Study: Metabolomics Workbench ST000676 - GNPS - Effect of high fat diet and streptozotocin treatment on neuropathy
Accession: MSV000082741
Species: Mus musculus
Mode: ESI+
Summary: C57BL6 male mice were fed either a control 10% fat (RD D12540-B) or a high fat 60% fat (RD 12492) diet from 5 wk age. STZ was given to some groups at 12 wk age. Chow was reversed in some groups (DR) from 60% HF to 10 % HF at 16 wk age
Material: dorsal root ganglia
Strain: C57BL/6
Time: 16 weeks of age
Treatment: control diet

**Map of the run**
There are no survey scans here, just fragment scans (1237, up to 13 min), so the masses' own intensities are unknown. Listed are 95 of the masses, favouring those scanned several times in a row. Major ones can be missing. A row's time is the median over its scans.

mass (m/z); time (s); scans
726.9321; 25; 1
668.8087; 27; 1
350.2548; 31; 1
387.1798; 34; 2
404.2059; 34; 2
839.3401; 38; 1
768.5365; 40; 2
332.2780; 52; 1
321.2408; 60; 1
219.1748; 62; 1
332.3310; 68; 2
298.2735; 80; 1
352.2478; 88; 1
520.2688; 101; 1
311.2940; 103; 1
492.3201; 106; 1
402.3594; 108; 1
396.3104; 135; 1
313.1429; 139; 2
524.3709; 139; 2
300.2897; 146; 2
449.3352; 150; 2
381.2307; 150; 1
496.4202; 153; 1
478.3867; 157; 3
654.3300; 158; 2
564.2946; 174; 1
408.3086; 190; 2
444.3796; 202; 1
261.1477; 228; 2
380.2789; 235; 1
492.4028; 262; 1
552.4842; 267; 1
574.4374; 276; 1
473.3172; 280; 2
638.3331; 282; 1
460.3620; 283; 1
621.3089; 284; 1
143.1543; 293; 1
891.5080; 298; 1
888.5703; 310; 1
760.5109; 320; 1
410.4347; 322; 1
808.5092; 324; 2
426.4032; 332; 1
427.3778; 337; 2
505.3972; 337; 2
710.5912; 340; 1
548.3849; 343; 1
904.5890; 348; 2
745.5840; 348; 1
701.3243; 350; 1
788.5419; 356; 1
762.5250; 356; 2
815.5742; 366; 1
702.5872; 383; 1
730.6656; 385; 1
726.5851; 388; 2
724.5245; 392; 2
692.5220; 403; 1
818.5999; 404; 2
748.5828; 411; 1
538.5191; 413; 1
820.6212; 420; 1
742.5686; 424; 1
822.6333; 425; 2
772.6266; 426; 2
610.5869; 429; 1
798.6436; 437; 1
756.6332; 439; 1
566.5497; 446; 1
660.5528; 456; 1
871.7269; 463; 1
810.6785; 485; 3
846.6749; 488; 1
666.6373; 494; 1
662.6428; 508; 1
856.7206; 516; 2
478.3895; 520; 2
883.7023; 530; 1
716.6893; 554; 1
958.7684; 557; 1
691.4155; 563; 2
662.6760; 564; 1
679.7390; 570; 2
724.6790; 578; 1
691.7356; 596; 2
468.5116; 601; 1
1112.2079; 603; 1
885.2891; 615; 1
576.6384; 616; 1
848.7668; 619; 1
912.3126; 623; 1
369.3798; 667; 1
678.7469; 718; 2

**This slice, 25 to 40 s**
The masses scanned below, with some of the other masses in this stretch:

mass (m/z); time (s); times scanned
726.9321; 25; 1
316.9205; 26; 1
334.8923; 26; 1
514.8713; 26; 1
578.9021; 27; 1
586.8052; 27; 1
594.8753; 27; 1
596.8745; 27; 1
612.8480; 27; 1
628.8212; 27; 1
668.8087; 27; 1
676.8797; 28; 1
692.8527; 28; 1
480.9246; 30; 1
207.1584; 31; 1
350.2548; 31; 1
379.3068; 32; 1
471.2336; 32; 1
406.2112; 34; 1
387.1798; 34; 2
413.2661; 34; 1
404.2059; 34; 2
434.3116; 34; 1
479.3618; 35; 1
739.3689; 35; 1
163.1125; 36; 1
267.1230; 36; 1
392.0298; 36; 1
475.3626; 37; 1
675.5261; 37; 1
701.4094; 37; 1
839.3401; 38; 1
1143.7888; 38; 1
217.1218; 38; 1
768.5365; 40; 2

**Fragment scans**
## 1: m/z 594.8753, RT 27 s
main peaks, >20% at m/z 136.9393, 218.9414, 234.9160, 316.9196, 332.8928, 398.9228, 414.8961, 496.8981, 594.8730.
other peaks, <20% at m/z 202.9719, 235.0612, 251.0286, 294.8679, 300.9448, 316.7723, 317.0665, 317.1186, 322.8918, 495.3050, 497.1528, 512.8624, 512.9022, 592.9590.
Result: Likely inorganic or metal-containing ion.

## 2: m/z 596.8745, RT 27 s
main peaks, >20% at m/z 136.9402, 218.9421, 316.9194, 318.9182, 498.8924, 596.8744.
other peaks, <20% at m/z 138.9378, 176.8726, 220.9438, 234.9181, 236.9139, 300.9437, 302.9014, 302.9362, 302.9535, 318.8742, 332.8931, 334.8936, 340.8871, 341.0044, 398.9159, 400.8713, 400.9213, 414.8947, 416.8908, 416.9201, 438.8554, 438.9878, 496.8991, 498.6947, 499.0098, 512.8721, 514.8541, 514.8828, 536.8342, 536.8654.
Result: Likely inorganic or metal-containing ion.

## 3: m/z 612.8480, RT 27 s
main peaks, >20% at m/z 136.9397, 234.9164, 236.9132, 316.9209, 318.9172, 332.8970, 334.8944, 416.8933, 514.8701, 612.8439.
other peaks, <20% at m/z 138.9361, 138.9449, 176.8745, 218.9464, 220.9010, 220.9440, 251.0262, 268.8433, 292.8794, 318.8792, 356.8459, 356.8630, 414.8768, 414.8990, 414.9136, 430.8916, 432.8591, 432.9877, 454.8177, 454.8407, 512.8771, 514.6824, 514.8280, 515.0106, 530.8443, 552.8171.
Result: Likely inorganic or metal-containing ion.

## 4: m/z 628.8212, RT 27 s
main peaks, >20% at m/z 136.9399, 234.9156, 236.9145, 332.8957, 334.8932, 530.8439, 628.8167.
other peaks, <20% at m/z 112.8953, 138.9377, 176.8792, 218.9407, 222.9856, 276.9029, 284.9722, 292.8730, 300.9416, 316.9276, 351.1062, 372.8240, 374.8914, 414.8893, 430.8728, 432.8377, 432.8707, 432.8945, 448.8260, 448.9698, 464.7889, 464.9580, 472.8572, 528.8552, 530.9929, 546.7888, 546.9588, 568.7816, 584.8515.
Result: Likely inorganic or metal-containing ion.

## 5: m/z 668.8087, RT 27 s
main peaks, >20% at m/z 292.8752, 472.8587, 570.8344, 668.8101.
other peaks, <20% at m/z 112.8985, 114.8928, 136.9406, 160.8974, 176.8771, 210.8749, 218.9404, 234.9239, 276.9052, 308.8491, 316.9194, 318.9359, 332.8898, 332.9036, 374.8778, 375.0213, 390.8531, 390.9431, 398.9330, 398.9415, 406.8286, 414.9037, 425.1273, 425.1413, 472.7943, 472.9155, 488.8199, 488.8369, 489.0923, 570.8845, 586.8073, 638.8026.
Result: Likely inorganic or metal-containing ion.

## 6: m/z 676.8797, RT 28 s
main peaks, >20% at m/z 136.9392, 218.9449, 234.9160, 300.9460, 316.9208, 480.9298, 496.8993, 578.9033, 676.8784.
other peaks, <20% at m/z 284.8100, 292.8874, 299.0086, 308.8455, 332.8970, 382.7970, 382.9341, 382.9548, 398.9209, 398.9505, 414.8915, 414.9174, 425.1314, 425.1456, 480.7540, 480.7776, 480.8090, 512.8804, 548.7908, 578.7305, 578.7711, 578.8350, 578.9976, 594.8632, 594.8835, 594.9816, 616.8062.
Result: Likely inorganic or metal-containing ion.

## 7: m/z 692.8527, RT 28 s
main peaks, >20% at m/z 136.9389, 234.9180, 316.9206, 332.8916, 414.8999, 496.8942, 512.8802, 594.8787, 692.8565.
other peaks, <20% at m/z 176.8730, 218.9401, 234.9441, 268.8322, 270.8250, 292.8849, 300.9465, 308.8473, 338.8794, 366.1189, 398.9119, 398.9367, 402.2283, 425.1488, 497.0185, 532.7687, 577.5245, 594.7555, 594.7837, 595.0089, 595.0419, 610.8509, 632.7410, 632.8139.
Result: Likely inorganic or metal-containing ion.

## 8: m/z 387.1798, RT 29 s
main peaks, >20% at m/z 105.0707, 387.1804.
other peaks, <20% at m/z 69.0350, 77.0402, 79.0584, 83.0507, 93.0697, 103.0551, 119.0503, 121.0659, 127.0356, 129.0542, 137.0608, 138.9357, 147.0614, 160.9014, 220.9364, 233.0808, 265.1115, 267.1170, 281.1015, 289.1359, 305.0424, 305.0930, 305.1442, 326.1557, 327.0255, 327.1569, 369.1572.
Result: [M+H]+ of C22H26O6; best candidate, uncertain: Cc1ccc(C2OC3COC(c4ccc(C)cc4)OC3C(C(O)CO)O2)cc1.
Peak formulas, by exact mass: 105.0707 C8H9+; 121.0659 C8H9O+; 267.1170 C21H15+; 281.1015 C14H17O6+; 387.1804 C22H27O6+ precursor
Chance of each structure for C22H26O6 [M+H]+: Cc1ccc(C2OC3COC(c4ccc(C)cc4)OC3C(C(O)CO)O2)cc1 (0.55); Cc1ccccc1C1(C)OC2COC(c3ccccc3)OC2C(C(O)CO)O1 (0.04); Cc1ccc(C2OCC(C3OC(c4ccc(C)cc4)OC3C(O)CO)O2)cc1 (0.04); Cc1cccc(C2OC3COC(c4cccc(C)c4)OC3C(C(O)CO)O2)c1 (0.03); other (0.34)

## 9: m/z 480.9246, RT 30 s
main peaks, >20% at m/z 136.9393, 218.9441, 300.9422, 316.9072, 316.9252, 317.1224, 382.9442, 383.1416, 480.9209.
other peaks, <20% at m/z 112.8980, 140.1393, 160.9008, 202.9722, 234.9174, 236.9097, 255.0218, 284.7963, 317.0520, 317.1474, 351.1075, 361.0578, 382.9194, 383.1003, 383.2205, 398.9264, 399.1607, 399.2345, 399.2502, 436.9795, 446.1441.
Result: Likely inorganic or metal-containing ion. A better scan would help confirm this.

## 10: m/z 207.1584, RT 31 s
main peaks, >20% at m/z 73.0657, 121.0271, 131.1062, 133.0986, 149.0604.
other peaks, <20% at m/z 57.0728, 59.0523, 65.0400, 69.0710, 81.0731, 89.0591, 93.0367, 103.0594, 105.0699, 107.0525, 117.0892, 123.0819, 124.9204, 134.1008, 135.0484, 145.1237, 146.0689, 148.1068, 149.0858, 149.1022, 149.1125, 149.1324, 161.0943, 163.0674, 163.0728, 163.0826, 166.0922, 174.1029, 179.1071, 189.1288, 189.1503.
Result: Small ions: 73.0657 C4H9O+.

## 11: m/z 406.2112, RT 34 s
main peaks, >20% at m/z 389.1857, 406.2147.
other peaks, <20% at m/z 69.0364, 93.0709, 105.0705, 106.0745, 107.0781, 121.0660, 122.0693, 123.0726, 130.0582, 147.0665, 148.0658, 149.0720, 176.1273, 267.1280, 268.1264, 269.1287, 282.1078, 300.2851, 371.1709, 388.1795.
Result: Neutral losses: NH3 to 389.1857. Small ions: 121.0660 C8H9O+, 105.0705 C8H9+.

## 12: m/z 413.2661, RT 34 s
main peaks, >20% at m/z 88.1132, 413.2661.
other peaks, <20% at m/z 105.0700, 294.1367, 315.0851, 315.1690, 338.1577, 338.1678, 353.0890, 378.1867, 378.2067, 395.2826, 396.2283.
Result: Tentative composition C24H38NaO4+. This ion alone may not settle the call.

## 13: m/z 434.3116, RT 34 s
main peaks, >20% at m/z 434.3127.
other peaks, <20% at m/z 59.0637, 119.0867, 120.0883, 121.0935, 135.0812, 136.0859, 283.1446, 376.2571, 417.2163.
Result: Tentative composition C23H40N5O3+. This ion alone may not settle the call.

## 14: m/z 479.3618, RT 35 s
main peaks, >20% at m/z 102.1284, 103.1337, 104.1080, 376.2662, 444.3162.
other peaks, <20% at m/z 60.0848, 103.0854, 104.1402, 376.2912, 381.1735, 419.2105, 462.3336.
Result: Ranked ion formulas (unconfirmed): C31H47N2O2+ 0.79. If right, neutral C31H46N2O2, [M+H]+. If C31H47N2O2+: fragment formulas: 376.2662 C26H34NO+, 104.1080 C5H14NO+, 102.1284 C6H16N+.

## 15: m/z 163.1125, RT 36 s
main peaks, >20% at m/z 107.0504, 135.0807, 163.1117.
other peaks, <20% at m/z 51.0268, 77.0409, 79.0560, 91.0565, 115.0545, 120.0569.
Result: Neutral losses: C2H4 to 135.0807, C4H8 to 107.0504.

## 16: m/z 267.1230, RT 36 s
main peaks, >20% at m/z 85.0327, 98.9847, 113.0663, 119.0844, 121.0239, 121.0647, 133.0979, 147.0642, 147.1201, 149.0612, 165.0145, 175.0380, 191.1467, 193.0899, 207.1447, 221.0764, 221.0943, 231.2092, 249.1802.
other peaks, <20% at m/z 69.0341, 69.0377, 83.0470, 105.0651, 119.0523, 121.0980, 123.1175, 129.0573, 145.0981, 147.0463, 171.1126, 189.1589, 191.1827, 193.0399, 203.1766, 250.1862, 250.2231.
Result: Small ions: 123.1175 C9H15+, 105.0651 C3H9N2O2+, 69.0341 C4H5O+.

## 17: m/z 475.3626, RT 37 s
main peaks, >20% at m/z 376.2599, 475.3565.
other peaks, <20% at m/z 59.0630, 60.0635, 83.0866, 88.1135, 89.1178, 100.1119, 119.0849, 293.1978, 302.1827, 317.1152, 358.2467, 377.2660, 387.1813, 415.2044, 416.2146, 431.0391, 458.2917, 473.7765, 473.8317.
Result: Small ions: 100.1119 C6H14N+. Ranked ion formulas (unconfirmed): C26H51O7+ 0.11.

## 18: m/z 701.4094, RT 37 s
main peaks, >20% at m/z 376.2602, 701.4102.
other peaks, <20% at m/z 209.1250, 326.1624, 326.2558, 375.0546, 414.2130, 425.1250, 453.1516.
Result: Unassigned.

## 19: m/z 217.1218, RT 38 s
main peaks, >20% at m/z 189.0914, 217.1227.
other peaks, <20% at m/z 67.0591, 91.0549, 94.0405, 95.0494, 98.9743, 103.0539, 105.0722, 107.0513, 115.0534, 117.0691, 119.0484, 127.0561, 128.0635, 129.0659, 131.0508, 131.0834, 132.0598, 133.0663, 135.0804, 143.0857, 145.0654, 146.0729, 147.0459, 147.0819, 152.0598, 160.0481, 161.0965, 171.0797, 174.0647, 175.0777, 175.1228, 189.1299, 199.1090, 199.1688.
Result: The ion is C14H17O2+.
Peak formulas, by exact mass: 91.0549 C7H7+; 95.0494 C6H7O+; 103.0539 C8H7+; 115.0534 C9H7+; 117.0691 C9H9+; 119.0484 C8H7O+; 135.0804 C9H11O+; 143.0857 C11H11+; 145.0654 C10H9O+; 146.0729 C10H10O+•; 161.0965 C11H13O+; 171.0797 C12H11O+; 189.0914 C12H13O2+; 217.1227 C14H17O2+ precursor

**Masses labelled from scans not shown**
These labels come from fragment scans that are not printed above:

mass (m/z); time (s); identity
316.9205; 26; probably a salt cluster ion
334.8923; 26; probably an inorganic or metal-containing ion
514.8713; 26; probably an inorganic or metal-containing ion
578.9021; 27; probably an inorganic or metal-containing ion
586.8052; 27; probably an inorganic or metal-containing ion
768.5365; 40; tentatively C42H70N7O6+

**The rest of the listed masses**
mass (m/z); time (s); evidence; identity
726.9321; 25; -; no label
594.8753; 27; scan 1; probably an inorganic or metal-containing ion
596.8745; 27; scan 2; probably an inorganic or metal-containing ion
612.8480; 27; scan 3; probably an inorganic or metal-containing ion
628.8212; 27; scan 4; probably an inorganic or metal-containing ion
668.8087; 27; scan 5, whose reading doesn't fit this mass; no label
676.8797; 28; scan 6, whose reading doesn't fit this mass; no label
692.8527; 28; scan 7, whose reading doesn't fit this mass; no label
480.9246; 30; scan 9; probably an inorganic or metal-containing ion
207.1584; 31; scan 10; no label
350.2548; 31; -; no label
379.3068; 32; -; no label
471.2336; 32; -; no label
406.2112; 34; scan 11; no label
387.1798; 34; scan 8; tentatively Cc1ccc(C2OC3COC(c4ccc(C)cc4)OC3C(C(O)CO)O2)cc1, C22H26O6 [M+H]+
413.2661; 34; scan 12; tentatively C24H38NaO4+
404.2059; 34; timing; probably [M+NH4]+ of the molecule that gives 387.1798 (C22H26O6)
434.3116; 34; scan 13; tentatively C23H40N5O3+
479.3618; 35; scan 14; no label
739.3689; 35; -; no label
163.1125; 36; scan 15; no label
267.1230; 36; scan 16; no label
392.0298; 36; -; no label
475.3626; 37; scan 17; no label
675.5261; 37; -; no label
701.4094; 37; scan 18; no label
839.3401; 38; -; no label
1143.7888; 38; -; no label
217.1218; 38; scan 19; C14H17O2+

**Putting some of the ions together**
- At 34 s, 2 masses probably come from one molecule, tentatively Cc1ccc(C2OC3COC(c4ccc(C)cc4)OC3C(C(O)CO)O2)cc1 (C22H26O6): 387.1798 [M+H]+ and 404.2059 [M+NH4]+.